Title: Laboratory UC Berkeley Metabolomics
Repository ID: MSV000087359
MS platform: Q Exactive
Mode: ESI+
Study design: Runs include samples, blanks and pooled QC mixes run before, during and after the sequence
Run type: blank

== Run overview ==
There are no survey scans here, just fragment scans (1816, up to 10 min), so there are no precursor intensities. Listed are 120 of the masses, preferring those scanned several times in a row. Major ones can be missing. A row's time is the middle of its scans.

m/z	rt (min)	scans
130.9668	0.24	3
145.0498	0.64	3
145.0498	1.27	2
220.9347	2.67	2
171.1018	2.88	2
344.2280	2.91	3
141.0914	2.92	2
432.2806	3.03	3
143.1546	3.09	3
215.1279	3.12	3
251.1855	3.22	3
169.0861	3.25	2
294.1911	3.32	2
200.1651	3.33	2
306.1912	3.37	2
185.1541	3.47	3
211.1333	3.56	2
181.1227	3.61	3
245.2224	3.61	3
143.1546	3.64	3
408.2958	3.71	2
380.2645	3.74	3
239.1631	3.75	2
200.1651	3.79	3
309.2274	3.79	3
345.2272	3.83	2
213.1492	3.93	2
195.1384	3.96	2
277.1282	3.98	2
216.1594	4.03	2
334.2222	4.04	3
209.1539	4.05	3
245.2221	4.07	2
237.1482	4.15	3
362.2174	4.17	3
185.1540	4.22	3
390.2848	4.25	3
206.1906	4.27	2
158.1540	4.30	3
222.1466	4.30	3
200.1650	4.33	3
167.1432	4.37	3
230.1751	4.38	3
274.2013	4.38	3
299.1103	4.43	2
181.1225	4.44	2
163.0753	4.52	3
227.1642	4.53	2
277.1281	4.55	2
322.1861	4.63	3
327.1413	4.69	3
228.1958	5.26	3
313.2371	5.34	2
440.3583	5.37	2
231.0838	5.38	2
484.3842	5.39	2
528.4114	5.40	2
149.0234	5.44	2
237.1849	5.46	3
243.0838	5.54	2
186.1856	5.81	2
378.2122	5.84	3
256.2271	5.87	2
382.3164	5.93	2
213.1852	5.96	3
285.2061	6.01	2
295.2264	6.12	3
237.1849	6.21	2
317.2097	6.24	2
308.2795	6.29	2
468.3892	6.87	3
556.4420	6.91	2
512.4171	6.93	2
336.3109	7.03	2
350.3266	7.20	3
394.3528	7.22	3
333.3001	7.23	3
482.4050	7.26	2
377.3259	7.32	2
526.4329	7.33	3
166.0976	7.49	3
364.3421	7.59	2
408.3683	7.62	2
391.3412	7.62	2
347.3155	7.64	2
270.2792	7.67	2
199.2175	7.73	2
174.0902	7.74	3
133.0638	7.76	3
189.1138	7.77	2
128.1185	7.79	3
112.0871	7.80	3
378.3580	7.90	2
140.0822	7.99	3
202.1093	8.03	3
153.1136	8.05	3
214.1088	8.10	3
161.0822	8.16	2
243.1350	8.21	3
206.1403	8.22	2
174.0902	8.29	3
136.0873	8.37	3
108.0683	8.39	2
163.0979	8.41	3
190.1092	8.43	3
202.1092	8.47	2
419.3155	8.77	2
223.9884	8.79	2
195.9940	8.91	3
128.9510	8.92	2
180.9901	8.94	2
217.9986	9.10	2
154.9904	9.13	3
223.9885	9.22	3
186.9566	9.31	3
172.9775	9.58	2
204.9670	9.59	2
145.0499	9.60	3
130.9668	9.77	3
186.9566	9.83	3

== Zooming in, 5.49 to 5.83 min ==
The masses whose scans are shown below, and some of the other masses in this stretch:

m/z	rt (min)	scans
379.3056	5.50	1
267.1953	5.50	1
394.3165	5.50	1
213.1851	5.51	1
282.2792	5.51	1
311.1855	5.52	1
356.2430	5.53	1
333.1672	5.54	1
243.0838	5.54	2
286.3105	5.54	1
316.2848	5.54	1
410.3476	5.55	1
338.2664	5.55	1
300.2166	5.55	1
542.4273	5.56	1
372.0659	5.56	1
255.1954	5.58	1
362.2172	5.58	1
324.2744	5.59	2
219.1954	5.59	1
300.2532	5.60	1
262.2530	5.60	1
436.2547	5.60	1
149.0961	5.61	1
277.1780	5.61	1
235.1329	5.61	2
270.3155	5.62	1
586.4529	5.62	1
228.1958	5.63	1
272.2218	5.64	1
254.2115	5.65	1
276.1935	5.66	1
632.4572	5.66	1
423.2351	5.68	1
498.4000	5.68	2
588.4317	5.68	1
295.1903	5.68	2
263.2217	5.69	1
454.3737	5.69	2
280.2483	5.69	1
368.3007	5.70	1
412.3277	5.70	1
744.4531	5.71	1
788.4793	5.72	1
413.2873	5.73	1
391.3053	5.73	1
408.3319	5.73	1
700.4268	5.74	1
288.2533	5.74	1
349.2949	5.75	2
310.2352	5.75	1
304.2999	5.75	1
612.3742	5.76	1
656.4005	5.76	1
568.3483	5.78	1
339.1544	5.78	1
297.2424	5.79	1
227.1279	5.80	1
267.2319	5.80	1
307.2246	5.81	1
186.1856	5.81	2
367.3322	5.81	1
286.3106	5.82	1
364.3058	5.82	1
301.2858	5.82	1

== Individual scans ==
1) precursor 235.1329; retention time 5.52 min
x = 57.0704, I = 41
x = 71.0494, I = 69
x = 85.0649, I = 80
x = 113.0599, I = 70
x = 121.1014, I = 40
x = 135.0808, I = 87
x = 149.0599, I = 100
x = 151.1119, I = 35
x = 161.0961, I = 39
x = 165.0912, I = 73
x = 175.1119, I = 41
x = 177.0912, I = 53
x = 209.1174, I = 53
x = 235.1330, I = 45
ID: Composition C14H19O3+; not identified further. Estimated probability 0.99.
Peak formulas, by exact mass:
57.0704 = C4H9+
71.0494 = C4H7O+
85.0649 = C5H9O+
113.0599 = C6H9O2+
121.1014 = C9H13+
135.0808 = C9H11O+
149.0599 = C9H9O2+ (loss of C5H10O)
151.1119 = C10H15O+ (loss of C4H4O2)
161.0961 = C11H13O+ (loss of C3H6O2)
165.0912 = C10H13O2+ (loss of C4H6O)
175.1119 = C12H15O+ (loss of C2H4O2)
177.0912 = C11H13O2+ (loss of C3H6O)
209.1174 = C12H17O3+ (loss of C2H2)
235.1330 = C14H19O3+ precursor

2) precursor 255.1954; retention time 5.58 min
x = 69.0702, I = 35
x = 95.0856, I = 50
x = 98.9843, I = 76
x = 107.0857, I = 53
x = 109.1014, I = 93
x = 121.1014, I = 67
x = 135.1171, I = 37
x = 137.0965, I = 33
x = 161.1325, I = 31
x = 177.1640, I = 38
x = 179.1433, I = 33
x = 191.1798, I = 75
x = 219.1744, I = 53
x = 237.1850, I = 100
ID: Composition C15H27O3+; not identified further. Estimated probability 1.00.
Peak formulas, by exact mass:
69.0702 = C5H9+
95.0856 = C7H11+
107.0857 = C8H11+
109.1014 = C8H13+
121.1014 = C9H13+
135.1171 = C10H15+
137.0965 = C9H13O+
161.1325 = C12H17+
177.1640 = C13H21+ (loss of C2H6O3)
179.1433 = C12H19O+ (loss of C3H8O2)
191.1798 = C14H23+ (loss of CH2O2 + H2O)
219.1744 = C15H23O+ (loss of 2 H2O)
237.1850 = C15H25O2+ (loss of H2O)

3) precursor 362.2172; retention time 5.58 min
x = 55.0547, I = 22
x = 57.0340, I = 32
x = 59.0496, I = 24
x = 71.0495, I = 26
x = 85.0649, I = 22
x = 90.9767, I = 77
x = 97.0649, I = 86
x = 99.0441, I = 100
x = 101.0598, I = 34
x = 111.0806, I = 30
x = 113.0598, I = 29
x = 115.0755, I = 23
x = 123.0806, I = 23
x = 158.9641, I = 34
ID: Ion C17H32NO7+, likely [M+NH4]+ of C17H28O7; structure open. Estimated probability 0.75.
Peak formulas, by exact mass:
55.0547 = C4H7+
57.0340 = C3H5O+
59.0496 = C3H7O+
71.0495 = C4H7O+
85.0649 = C5H9O+
97.0649 = C6H9O+
99.0441 = C5H7O2+
101.0598 = C5H9O2+
111.0806 = C7H11O+
113.0598 = C6H9O2+
115.0755 = C6H11O2+
123.0806 = C8H11O+

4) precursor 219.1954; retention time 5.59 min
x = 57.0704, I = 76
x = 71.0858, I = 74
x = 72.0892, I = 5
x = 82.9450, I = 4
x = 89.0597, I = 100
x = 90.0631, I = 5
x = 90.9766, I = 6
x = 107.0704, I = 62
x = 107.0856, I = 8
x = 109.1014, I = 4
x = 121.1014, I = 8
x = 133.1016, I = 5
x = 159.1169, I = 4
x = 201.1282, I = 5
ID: Ion C12H27O3+, likely [M+H]+ of C12H26O3; structure open. Estimated probability 0.82.
Peak formulas, by exact mass:
57.0704 = C4H9+
71.0858 = C5H11+
107.0704 = C4H11O3+
107.0856 = C8H11+
109.1014 = C8H13+
121.1014 = C9H13+

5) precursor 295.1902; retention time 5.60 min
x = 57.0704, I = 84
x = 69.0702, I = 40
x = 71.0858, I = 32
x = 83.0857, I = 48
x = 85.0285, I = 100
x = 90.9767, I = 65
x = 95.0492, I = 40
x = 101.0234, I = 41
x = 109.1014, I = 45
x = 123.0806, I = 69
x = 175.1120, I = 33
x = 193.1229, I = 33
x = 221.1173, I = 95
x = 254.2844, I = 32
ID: Ion C17H27O4+, likely [M+H]+ of C17H26O4; structure open. Estimated probability 0.86.
Peak formulas, by exact mass:
57.0704 = C4H9+
69.0702 = C5H9+
71.0858 = C5H11+
83.0857 = C6H11+
85.0285 = C4H5O2+
95.0492 = C6H7O+
101.0234 = C4H5O3+
109.1014 = C8H13+
123.0806 = C8H11O+
175.1120 = C12H15O+
193.1229 = C12H17O2+
221.1173 = C13H17O3+ (loss of C4H10O)

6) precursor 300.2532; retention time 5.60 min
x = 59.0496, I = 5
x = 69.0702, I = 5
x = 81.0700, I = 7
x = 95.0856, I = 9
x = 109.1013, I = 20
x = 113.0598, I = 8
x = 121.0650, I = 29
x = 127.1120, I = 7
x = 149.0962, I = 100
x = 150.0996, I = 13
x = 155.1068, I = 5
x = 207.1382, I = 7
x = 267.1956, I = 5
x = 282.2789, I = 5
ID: Ion C17H34NO3+, likely [M+NH4]+ of C17H30O3; structure open. Estimated probability 0.87.
Peak formulas, by exact mass:
59.0496 = C3H7O+
69.0702 = C5H9+
81.0700 = C6H9+
95.0856 = C7H11+
109.1013 = C8H13+
113.0598 = C6H9O2+
121.0650 = C8H9O+
127.1120 = C8H15O+
149.0962 = C10H13O+
155.1068 = C9H15O2+

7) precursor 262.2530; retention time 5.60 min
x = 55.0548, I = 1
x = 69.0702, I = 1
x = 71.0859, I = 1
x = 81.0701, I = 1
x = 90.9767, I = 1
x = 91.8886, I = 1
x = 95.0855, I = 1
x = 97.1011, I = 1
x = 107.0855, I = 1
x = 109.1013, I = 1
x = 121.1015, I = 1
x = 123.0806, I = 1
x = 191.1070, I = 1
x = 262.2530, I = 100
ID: Composition C18H32N+; not identified further. Estimated probability 0.98.
Peak formulas, by exact mass:
55.0548 = C4H7+
69.0702 = C5H9+
71.0859 = C5H11+
81.0701 = C6H9+
95.0855 = C7H11+
97.1011 = C7H13+
107.0855 = C8H11+
109.1013 = C8H13+
121.1015 = C9H13+
262.2530 = C18H32N+ precursor

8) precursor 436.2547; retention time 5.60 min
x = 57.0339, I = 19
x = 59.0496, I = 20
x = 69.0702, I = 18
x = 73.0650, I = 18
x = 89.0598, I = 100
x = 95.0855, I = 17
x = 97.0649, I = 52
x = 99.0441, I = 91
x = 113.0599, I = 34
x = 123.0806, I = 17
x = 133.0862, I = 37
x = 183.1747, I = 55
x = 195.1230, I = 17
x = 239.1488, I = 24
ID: Ion C20H38NO9+, likely [M+NH4]+ of C20H34O9; structure open. Estimated probability 0.92.
Peak formulas, by exact mass:
57.0339 = C3H5O+
59.0496 = C3H7O+
69.0702 = C5H9+
73.0650 = C4H9O+
89.0598 = C4H9O2+
95.0855 = C7H11+
97.0649 = C6H9O+
99.0441 = C5H7O2+
113.0599 = C6H9O2+
123.0806 = C8H11O+
133.0862 = C6H13O3+
183.1747 = C12H23O+
195.1230 = C8H19O5+
239.1488 = C10H23O6+

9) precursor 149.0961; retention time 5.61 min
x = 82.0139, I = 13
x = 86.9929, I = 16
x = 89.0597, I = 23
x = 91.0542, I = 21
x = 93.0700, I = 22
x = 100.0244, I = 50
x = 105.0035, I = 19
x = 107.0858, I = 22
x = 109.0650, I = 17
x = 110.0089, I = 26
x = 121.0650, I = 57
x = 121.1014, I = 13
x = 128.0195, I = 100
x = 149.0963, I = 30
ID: Ion formula probably C10H13O+. Much of the strong signal is not assigned to this ion.

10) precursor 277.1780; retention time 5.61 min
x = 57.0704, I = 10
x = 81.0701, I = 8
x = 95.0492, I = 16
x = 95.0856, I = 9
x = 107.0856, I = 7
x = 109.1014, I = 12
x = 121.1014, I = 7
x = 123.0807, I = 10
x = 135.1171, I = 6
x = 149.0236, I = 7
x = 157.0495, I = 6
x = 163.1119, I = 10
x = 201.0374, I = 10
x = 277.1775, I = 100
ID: Ion formula probably C15H26NaO3+. This ion alone may not settle the call. Estimated probability 0.72.
Peak formulas, by exact mass:
57.0704 = C4H9+
81.0701 = C6H9+
95.0492 = C6H7O+
95.0856 = C7H11+
107.0856 = C8H11+
109.1014 = C8H13+
121.1014 = C9H13+
123.0807 = C8H11O+
135.1171 = C10H15+
163.1119 = C11H15O+
277.1775 = C15H26NaO3+ precursor

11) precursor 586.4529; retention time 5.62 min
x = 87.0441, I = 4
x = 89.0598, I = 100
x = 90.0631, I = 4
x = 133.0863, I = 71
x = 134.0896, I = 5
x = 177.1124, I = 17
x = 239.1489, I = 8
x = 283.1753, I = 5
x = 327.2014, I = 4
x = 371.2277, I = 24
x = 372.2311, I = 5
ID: Ion C29H64NO10+, likely [M+NH4]+ of C29H60O10; structure open. Estimated probability 0.83.
Peak formulas, by exact mass:
87.0441 = C4H7O2+
89.0598 = C4H9O2+
133.0863 = C6H13O3+
177.1124 = C8H17O4+
239.1489 = C10H23O6+
283.1753 = C12H27O7+
371.2277 = C16H35O9+

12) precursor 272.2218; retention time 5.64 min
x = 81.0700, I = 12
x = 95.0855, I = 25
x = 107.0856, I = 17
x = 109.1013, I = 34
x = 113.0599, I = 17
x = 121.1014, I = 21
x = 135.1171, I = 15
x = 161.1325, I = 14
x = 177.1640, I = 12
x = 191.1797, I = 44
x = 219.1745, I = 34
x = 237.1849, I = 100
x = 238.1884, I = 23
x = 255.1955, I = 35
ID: Composition C15H30NO3+; not identified further. Estimated probability 1.00.
Peak formulas, by exact mass:
81.0700 = C6H9+
95.0855 = C7H11+
107.0856 = C8H11+
109.1013 = C8H13+
113.0599 = C6H9O2+
121.1014 = C9H13+
135.1171 = C10H15+
161.1325 = C12H17+
177.1640 = C13H21+
191.1797 = C14H23+
219.1745 = C15H23O+ (loss of 2 H2O + NH3)
237.1849 = C15H25O2+ (loss of H2O + NH3)
255.1955 = C15H27O3+ (loss of NH3)

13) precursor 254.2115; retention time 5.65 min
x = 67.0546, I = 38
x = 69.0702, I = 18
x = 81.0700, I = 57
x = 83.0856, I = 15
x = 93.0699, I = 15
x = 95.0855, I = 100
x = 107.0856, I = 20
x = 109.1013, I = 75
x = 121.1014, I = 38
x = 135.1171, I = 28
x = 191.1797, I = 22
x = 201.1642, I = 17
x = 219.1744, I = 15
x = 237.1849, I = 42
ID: Composition C15H28NO2+; not identified further. Estimated probability 1.00.
Peak formulas, by exact mass:
67.0546 = C5H7+
69.0702 = C5H9+
81.0700 = C6H9+
83.0856 = C6H11+
93.0699 = C7H9+
95.0855 = C7H11+
107.0856 = C8H11+
109.1013 = C8H13+
121.1014 = C9H13+
135.1171 = C10H15+
191.1797 = C14H23+ (loss of CH5NO2)
201.1642 = C15H21+ (loss of 2 H2O + NH3)
219.1744 = C15H23O+ (loss of H2O + NH3)
237.1849 = C15H25O2+ (loss of NH3)

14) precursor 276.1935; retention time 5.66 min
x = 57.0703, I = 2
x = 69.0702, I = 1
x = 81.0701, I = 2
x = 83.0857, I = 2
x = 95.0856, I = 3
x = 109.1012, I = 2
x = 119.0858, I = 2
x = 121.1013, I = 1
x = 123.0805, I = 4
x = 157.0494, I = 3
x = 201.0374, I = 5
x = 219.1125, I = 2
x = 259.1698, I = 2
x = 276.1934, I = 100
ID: Composition C15H27NNaO2+; not identified further. This ion alone may not settle the call. Estimated probability 0.98.
Peak formulas, by exact mass:
57.0703 = C4H9+
69.0702 = C5H9+
81.0701 = C6H9+
83.0857 = C6H11+
95.0856 = C7H11+
109.1012 = C8H13+
119.0858 = C9H11+
121.1013 = C9H13+
123.0805 = C8H11O+
276.1934 = C15H27NNaO2+ precursor

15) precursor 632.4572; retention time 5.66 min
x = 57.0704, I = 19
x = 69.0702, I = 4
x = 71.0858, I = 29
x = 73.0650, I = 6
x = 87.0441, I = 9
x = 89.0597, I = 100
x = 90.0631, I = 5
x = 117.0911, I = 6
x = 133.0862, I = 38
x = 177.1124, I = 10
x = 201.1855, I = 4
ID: Level 3: related to the [M+NH4]+ ion of Polidocanol, CCCCCCCCCCCCOCCOCCOCCOCCOCCOCCOCCOCCOCCO, with +O2 (+31.9898 Da). Likely C30H62O12, observed as [M+NH4]+. Likely change: two more oxygens. The formula is firmer than the structure.
Peak formulas, by exact mass:
57.0704 = C4H9+
69.0702 = C5H9+
71.0858 = C5H11+
73.0650 = C4H9O+
87.0441 = C4H7O2+
89.0597 = C4H9O2+
117.0911 = C6H13O2+
133.0862 = C6H13O3+
177.1124 = C8H17O4+
201.1855 = C12H25O2+

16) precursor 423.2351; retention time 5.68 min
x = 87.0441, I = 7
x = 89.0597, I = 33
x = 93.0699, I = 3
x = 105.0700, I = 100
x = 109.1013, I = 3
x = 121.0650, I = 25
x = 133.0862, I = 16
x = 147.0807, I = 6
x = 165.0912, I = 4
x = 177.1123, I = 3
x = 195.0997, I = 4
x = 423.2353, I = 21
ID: Ion formula probably C21H36NaO7+. The call may need more than this one scan. Estimated probability 0.65.
Peak formulas, by exact mass:
87.0441 = C4H7O2+
89.0597 = C4H9O2+
105.0700 = C8H9+
121.0650 = C8H9O+
133.0862 = C6H13O3+
147.0807 = C10H11O+
423.2353 = C21H36NaO7+ precursor

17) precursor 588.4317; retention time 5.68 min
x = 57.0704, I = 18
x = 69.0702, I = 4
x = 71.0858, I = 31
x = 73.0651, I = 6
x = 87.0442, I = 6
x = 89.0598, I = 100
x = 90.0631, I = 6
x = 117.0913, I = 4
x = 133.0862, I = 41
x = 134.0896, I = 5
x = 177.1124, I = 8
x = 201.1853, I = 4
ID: Ion C28H62NO11+, likely [M+NH4]+ of C28H58O11; structure open. Estimated probability 0.97. Likely class: Organooxygen compounds.
Structure candidates for C28H58O11 [M+NH4]+, most likely first:
CCCCCCCCOCCOCCOCCOCCOCCOCCOCCOCCOCCOCCO (0.50)
CCCCC(CC)COCCOCCOCCOCCOCCOCCOCCOCCOCCOCCO (0.06)
not listed (0.44)
Peak formulas, by exact mass:
57.0704 = C4H9+
69.0702 = C5H9+
71.0858 = C5H11+
73.0651 = C4H9O+
87.0442 = C4H7O2+
89.0598 = C4H9O2+
133.0862 = C6H13O3+
177.1124 = C8H17O4+
201.1853 = C12H25O2+

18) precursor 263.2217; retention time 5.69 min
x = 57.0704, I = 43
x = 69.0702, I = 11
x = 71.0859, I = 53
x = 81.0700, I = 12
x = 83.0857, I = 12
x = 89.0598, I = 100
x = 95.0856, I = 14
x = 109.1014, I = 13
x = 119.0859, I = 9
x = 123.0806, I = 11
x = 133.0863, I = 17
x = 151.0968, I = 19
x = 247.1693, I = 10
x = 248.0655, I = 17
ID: Tentatively 2-[2-(2-octoxyethoxy)ethoxy]ethanol, CCCCCCCCOCCOCCOCCO (C14H30O4, [M+H]+). Estimated probability 0.66. Likely class: Organooxygen compounds.
Structure candidates for C14H30O4 [M+H]+, most likely first:
2-[2-(2-octoxyethoxy)ethoxy]ethanol, CCCCCCCCOCCOCCOCCO (0.66)
2-[2-[2-(2-ethylhexoxy)ethoxy]ethoxy]ethanol, CCCCC(CC)COCCOCCOCCO (0.04)
not listed (0.30)
Peak formulas, by exact mass:
57.0704 = C4H9+
69.0702 = C5H9+
71.0859 = C5H11+
81.0700 = C6H9+
83.0857 = C6H11+
95.0856 = C7H11+
109.1014 = C8H13+
119.0859 = C9H11+
123.0806 = C8H11O+
151.0968 = C6H15O4+

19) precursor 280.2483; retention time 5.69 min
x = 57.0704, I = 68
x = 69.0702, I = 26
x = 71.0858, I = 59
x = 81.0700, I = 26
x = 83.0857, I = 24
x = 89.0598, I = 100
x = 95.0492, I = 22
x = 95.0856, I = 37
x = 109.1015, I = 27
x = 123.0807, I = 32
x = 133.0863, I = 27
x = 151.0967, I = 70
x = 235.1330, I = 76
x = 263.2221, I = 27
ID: Elutes with scan 18, and the two masses fit one molecule, C14H30O4, as [M+H]+ there and [M+NH4]+ here. That would make the ion C14H34NO4+.
Peak formulas, by exact mass:
57.0704 = C4H9+
69.0702 = C5H9+
71.0858 = C5H11+
81.0700 = C6H9+
83.0857 = C6H11+
95.0492 = C6H7O+
95.0856 = C7H11+
109.1015 = C8H13+
123.0807 = C8H11O+
151.0967 = C6H15O4+
263.2221 = C14H31O4+ (loss of NH3)

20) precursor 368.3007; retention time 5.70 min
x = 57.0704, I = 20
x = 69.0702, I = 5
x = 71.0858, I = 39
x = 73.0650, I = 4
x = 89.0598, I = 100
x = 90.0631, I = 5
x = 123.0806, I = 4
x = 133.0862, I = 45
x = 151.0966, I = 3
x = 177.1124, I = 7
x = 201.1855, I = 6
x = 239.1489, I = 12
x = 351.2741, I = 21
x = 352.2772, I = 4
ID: Ion C18H42NO6+, likely [M+NH4]+ of C18H38O6; structure open. Estimated probability 0.99. Likely class: Organooxygen compounds.
Structure candidates for C18H38O6 [M+NH4]+, most likely first:
3,6,9,12,15-Pentaoxatricosan-1-ol, CCCCCCCCOCCOCCOCCOCCOCCO (0.29)
CCC(C)CCCCOCCOCCOCCOCCOCCO (0.11)
not listed (0.60)
Peak formulas, by exact mass:
57.0704 = C4H9+
69.0702 = C5H9+
71.0858 = C5H11+
73.0650 = C4H9O+
89.0598 = C4H9O2+
133.0862 = C6H13O3+
177.1124 = C8H17O4+
201.1855 = C12H25O2+
239.1489 = C10H23O6+
351.2741 = C18H39O6+ (loss of NH3)

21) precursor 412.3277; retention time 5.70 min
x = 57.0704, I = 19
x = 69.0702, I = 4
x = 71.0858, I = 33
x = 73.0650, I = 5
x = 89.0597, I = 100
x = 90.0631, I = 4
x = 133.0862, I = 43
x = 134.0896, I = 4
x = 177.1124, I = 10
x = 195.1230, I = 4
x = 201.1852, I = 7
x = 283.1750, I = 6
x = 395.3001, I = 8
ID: Ion C20H46NO7+, likely [M+NH4]+ of C20H42O7; structure open. Estimated probability 0.98. Likely class: Organooxygen compounds.
Structure candidates for C20H42O7 [M+NH4]+, most likely first:
CCCCCCCCOCCOCCOCCOCCOCCOCCO (0.47)
CCCCC(CC)COCCOCCOCCOCCOCCOCCO (0.04)
not listed (0.49)
Peak formulas, by exact mass:
57.0704 = C4H9+
69.0702 = C5H9+
71.0858 = C5H11+
73.0650 = C4H9O+
89.0597 = C4H9O2+
133.0862 = C6H13O3+
177.1124 = C8H17O4+
201.1852 = C12H25O2+
283.1750 = C12H27O7+
395.3001 = C20H43O7+ (loss of NH3)

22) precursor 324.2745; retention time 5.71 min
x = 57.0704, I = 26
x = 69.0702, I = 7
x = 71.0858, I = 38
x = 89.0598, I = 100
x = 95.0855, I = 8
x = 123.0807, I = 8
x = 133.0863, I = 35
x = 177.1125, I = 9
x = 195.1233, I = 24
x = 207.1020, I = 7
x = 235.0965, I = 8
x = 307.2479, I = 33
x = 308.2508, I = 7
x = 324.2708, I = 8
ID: Tentatively CCCCCCCCOCCOCCOCCOCCO (C16H34O5, [M+NH4]+). Estimated probability 0.63. Likely class: Organooxygen compounds.
Structure candidates for C16H34O5 [M+NH4]+, most likely first:
CCCCCCCCOCCOCCOCCOCCO (0.63)
not listed (0.37)
Peak formulas, by exact mass:
57.0704 = C4H9+
69.0702 = C5H9+
71.0858 = C5H11+
89.0598 = C4H9O2+
95.0855 = C7H11+
123.0807 = C8H11O+
133.0863 = C6H13O3+
177.1125 = C8H17O4+
195.1233 = C8H19O5+
307.2479 = C16H35O5+ (loss of NH3)

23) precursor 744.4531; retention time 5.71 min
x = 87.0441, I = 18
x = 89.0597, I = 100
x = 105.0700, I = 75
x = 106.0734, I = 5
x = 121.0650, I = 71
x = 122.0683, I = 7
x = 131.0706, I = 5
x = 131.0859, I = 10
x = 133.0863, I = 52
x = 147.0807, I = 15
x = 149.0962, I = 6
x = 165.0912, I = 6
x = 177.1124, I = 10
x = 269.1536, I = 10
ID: Ion C38H66NO13+, likely [M+NH4]+ of C38H62O13; structure open. Estimated probability 0.88.
Peak formulas, by exact mass:
87.0441 = C4H7O2+
89.0597 = C4H9O2+
105.0700 = C8H9+
121.0650 = C8H9O+
131.0706 = C6H11O3+
131.0859 = C10H11+
133.0863 = C6H13O3+
147.0807 = C10H11O+
149.0962 = C10H13O+
165.0912 = C10H13O2+
177.1124 = C8H17O4+
269.1536 = C18H21O2+

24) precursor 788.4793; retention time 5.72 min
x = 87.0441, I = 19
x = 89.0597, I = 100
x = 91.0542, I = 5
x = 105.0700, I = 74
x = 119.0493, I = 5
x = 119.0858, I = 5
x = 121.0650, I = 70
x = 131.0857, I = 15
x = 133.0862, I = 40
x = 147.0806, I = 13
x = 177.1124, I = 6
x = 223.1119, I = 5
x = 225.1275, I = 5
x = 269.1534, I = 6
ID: Ion C40H70NO14+, likely [M+NH4]+ of C40H66O14; structure open. Estimated probability 0.80.
Peak formulas, by exact mass:
87.0441 = C4H7O2+
89.0597 = C4H9O2+
91.0542 = C7H7+
105.0700 = C8H9+
119.0493 = C8H7O+
119.0858 = C9H11+
121.0650 = C8H9O+
131.0857 = C10H11+
133.0862 = C6H13O3+
147.0806 = C10H11O+
177.1124 = C8H17O4+
223.1119 = C16H15O+
225.1275 = C16H17O+
269.1534 = C18H21O2+

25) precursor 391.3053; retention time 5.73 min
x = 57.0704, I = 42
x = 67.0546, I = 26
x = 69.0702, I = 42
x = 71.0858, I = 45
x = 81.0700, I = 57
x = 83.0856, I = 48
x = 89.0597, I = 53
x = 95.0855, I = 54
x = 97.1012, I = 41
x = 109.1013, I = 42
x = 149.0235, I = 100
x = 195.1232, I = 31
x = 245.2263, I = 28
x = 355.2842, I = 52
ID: Ion C21H43O6+, likely [M+H]+ of C21H42O6; structure open. Estimated probability 0.98. Likely class: Fatty Acyls.
Peak formulas, by exact mass:
57.0704 = C4H9+
67.0546 = C5H7+
69.0702 = C5H9+
71.0858 = C5H11+
81.0700 = C6H9+
83.0856 = C6H11+
95.0855 = C7H11+
97.1012 = C7H13+
109.1013 = C8H13+
195.1232 = C8H19O5+
245.2263 = C18H29+
355.2842 = C21H39O4+ (loss of 2 H2O)

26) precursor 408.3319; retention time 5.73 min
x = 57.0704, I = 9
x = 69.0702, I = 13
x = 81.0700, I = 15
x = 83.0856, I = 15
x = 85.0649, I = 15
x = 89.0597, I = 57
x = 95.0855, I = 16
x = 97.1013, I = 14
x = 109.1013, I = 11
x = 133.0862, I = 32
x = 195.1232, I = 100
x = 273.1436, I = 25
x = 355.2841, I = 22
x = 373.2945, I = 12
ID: Elutes with scan 25, and together they fit one molecule, C21H42O6, as [M+H]+ there and [M+NH4]+ here. That would make the ion C21H46NO6+.
Peak formulas, by exact mass:
57.0704 = C4H9+
69.0702 = C5H9+
81.0700 = C6H9+
83.0856 = C6H11+
85.0649 = C5H9O+
95.0855 = C7H11+
97.1013 = C7H13+
109.1013 = C8H13+
195.1232 = C8H19O5+
355.2841 = C21H39O4+ (loss of 2 H2O + NH3)
373.2945 = C21H41O5+ (loss of H2O + NH3)

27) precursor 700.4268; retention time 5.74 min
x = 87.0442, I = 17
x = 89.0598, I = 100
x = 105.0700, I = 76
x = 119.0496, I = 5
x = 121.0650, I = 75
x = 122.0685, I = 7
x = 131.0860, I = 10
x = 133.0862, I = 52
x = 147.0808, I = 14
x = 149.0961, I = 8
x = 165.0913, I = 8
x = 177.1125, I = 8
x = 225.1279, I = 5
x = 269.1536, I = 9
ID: Ion C36H62NO12+, likely [M+NH4]+ of C36H58O12; structure open. Estimated probability 0.95.
Peak formulas, by exact mass:
87.0442 = C4H7O2+
89.0598 = C4H9O2+
105.0700 = C8H9+
119.0496 = C8H7O+
121.0650 = C8H9O+
131.0860 = C10H11+
133.0862 = C6H13O3+
147.0808 = C10H11O+
149.0961 = C10H13O+
165.0913 = C10H13O2+
177.1125 = C8H17O4+
225.1279 = C16H17O+
269.1536 = C18H21O2+

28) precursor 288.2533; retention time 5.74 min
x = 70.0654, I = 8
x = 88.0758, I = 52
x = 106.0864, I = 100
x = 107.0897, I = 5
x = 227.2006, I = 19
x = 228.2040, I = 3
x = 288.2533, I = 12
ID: C16H33NO3, seen as [M+H]+. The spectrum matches Lauryl diethanolamide, CCCCCCCCCCCC(=O)N(CCO)CCO (MSI level 2). Chain isomers are possible.
Peak formulas, by exact mass:
70.0654 = C4H8N+
88.0758 = C4H10NO+
106.0864 = C4H12NO2+
227.2006 = C14H27O2+ (loss of C2H7NO)
288.2533 = C16H34NO3+ precursor

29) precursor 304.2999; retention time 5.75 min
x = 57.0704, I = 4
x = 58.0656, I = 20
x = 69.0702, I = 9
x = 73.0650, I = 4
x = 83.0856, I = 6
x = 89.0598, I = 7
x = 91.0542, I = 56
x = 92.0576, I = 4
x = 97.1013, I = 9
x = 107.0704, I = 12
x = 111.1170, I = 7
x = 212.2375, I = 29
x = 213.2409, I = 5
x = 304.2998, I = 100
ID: [M]+ of C21H38N; probably Benzododecinium, CCCCCCCCCCCC[N+](C)(C)Cc1ccccc1 or a near isomer. Estimated probability 0.89. Likely class: Benzene and substituted derivatives.
Peak formulas, by exact mass:
57.0704 = C4H9+
58.0656 = C3H8N+
69.0702 = C5H9+
83.0856 = C6H11+
91.0542 = C7H7+
97.1013 = C7H13+
111.1170 = C8H15+
212.2375 = C14H30N+ (loss of C7H8)
304.2998 = C21H38N+ precursor

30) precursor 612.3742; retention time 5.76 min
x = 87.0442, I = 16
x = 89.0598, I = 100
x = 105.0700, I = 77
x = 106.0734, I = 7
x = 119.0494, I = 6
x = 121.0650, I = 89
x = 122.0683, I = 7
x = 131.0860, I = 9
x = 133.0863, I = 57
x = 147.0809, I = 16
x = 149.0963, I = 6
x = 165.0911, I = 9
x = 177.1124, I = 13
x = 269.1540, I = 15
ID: Ion C32H54NO10+, likely [M+NH4]+ of C32H50O10; structure open. Estimated probability 0.89.
Structure candidates for C32H50O10 [M+NH4]+, most likely first:
CC(c1ccccc1)c1ccc(OCCOCCOCCOCCOCCOCCOCCOCCOCCO)cc1 (in silico) (0.09)
OCCOCCOCCOCCOCCOCCOCCOCCOCCOc1ccccc1CCc1ccccc1 (in silico) (0.03)
not listed (0.88)
Peak formulas, by exact mass:
87.0442 = C4H7O2+
89.0598 = C4H9O2+
105.0700 = C8H9+
119.0494 = C8H7O+
121.0650 = C8H9O+
131.0860 = C10H11+
133.0863 = C6H13O3+
147.0809 = C10H11O+
149.0963 = C10H13O+
165.0911 = C10H13O2+
177.1124 = C8H17O4+
269.1540 = C18H21O2+

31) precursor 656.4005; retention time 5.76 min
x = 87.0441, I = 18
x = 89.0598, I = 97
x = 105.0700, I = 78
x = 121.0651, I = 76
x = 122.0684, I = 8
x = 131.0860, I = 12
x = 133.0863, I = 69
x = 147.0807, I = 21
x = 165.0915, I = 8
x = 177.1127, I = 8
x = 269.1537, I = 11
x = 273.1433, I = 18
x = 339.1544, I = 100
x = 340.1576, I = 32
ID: Ion C34H58NO11+, likely [M+NH4]+ of C34H54O11; structure open. Estimated probability 0.91.
Structure candidates for C34H54O11 [M+NH4]+, most likely first:
CC(c1ccccc1)c1ccc(OCCOCCOCCOCCOCCOCCOCCOCCOCCOCCO)cc1 (in silico) (0.08)
CC(c1ccccc1)c1ccccc1OCCOCCOCCOCCOCCOCCOCCOCCOCCOCCO (in silico) (0.03)
not listed (0.89)
Peak formulas, by exact mass:
87.0441 = C4H7O2+
89.0598 = C4H9O2+
105.0700 = C8H9+
121.0651 = C8H9O+
131.0860 = C10H11+
133.0863 = C6H13O3+
147.0807 = C10H11O+
165.0915 = C10H13O2+
177.1127 = C8H17O4+
269.1537 = C18H21O2+

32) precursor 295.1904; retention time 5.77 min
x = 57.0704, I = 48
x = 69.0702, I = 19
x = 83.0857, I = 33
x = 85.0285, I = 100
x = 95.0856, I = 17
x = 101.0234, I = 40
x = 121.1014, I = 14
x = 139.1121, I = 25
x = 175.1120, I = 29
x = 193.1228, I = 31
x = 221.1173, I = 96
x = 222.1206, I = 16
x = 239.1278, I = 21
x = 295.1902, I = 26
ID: Composition C17H27O4+; not identified further. Estimated probability 1.00.
Peak formulas, by exact mass:
57.0704 = C4H9+
69.0702 = C5H9+
83.0857 = C6H11+
85.0285 = C4H5O2+
95.0856 = C7H11+
101.0234 = C4H5O3+
121.1014 = C9H13+
139.1121 = C9H15O+
175.1120 = C12H15O+
193.1228 = C12H17O2+
221.1173 = C13H17O3+ (loss of C4H10O)
239.1278 = C13H19O4+ (loss of C4H8)
295.1902 = C17H27O4+ precursor

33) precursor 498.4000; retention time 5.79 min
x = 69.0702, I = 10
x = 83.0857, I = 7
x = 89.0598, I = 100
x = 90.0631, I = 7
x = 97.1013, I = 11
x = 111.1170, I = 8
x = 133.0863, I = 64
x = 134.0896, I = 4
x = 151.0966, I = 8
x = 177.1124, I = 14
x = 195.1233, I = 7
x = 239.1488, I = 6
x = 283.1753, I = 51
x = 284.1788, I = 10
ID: Ion formula probably C25H56NO8+. Estimated probability 0.67.
Structure candidates for C25H52O8 [M+NH4]+, most likely first:
OCCCCCCCCCCCCCOCCOCCOCCOCCOCCOCCO (in silico) (0.09)
CCCCCCCCCCCC(O)COCCOCCOCCOCCOCCOCCO (in silico) (0.03)
not listed (0.88)
Peak formulas, by exact mass:
69.0702 = C5H9+
83.0857 = C6H11+
89.0598 = C4H9O2+
97.1013 = C7H13+
111.1170 = C8H15+
133.0863 = C6H13O3+
151.0966 = C6H15O4+
177.1124 = C8H17O4+
195.1233 = C8H19O5+
239.1488 = C10H23O6+
283.1753 = C12H27O7+

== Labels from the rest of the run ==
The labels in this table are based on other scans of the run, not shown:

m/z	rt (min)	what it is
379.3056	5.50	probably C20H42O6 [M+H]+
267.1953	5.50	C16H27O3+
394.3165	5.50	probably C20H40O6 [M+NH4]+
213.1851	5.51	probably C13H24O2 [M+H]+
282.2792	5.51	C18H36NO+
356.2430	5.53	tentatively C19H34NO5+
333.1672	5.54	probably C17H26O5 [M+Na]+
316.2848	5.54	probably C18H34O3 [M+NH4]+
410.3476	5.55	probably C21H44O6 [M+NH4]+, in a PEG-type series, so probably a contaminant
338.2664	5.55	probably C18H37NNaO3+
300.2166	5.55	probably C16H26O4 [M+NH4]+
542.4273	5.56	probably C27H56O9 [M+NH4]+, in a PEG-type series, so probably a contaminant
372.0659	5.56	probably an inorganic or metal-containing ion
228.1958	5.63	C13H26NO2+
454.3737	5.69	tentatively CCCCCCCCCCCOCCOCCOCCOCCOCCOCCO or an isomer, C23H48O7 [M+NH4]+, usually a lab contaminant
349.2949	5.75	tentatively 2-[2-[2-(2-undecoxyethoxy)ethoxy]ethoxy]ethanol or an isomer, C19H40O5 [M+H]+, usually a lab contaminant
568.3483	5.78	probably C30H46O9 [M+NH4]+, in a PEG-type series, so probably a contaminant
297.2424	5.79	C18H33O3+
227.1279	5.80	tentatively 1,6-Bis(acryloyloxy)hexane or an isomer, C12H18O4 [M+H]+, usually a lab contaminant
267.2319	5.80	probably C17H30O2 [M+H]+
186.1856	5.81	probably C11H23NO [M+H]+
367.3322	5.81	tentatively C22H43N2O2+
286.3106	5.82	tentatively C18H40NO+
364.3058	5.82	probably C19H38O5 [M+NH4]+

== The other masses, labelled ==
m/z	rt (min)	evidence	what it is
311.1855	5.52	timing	probably [M+H]+ of the molecule that gives 333.1672 (C17H26O5)
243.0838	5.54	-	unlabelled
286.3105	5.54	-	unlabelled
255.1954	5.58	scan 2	C15H27O3+
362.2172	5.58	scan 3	probably C17H28O7 [M+NH4]+
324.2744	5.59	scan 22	tentatively CCCCCCCCOCCOCCOCCOCCO, C16H34O5 [M+NH4]+, usually a lab contaminant
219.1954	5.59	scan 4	probably C12H26O3 [M+H]+
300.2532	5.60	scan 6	probably C17H30O3 [M+NH4]+
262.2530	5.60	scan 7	C18H32N+
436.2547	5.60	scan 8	probably C20H34O9 [M+NH4]+
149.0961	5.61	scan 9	tentatively C10H13O+ (the spectrum may be mixed)
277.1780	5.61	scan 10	tentatively C15H26NaO3+
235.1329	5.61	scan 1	C14H19O3+
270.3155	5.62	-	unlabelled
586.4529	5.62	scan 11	probably C29H60O10 [M+NH4]+, in a PEG-type series, so probably a contaminant
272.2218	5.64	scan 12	C15H30NO3+
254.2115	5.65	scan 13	C15H28NO2+
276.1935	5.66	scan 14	probably C15H27NNaO2+
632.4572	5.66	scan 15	probably C30H62O12 [M+NH4]+
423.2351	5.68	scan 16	tentatively C21H36NaO7+
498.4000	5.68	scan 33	tentatively C25H56NO8+, in a PEG-type series, so probably a contaminant
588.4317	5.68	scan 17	probably C28H58O11 [M+NH4]+
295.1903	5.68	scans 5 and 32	probably C17H26O4 [M+H]+
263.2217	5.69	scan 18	tentatively 2-[2-(2-octoxyethoxy)ethoxy]ethanol, C14H30O4 [M+H]+, usually a lab contaminant
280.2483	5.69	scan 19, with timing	probably [M+NH4]+ of the molecule that gives 263.2217 (tentatively 2-[2-(2-octoxyethoxy)ethoxy]ethanol), usually a lab contaminant
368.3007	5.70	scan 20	probably C18H38O6 [M+NH4]+, in a PEG-type series, so probably a contaminant
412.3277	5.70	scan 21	probably C20H42O7 [M+NH4]+, in a PEG-type series, so probably a contaminant
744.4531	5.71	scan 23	probably C38H62O13 [M+NH4]+, in a PEG-type series, so probably a contaminant
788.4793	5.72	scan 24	probably C40H66O14 [M+NH4]+, in a PEG-type series, so probably a contaminant
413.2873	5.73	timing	probably [M+Na]+ of the molecule that gives 391.3053 (C21H42O6)
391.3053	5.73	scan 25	probably C21H42O6 [M+H]+
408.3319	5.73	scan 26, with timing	probably [M+NH4]+ of the molecule that gives 391.3053 (C21H42O6)
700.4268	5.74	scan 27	probably C36H58O12 [M+NH4]+, in a PEG-type series, so probably a contaminant
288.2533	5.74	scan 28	putatively Lauryl diethanolamide or an isomer, C16H33NO3 [M+H]+, usually a lab contaminant
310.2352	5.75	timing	probably [M+Na]+ of the molecule that gives 288.2533 (putatively Lauryl diethanolamide or an isomer), usually a lab contaminant
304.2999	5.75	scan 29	likely Benzododecinium or an isomer, C21H38N [M]+, usually a lab contaminant
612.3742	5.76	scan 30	probably C32H50O10 [M+NH4]+, in a PEG-type series, so probably a contaminant
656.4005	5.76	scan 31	probably C34H54O11 [M+NH4]+, in a PEG-type series, so probably a contaminant
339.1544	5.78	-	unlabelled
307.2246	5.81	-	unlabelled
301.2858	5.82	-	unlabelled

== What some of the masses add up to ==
- At 5.54 min, 2 masses probably come from one molecule, C17H26O5: 333.1672 [M+Na]+ and 311.1855 [M+H]+.
- At 5.69 min, 2 masses probably come from one molecule, tentatively 2-[2-(2-octoxyethoxy)ethoxy]ethanol (C14H30O4), usually a lab contaminant: 263.2217 [M+H]+ and 280.2483 [M+NH4]+.
- At 5.73 min, 3 masses probably come from one molecule, C21H42O6: 391.3053 [M+H]+, 413.2873 [M+Na]+ and 408.3319 [M+NH4]+.
- At 5.74 min, 2 masses probably come from one molecule, putatively Lauryl diethanolamide or an isomer (C16H33NO3), usually a lab contaminant: 288.2533 [M+H]+ and 310.2352 [M+Na]+.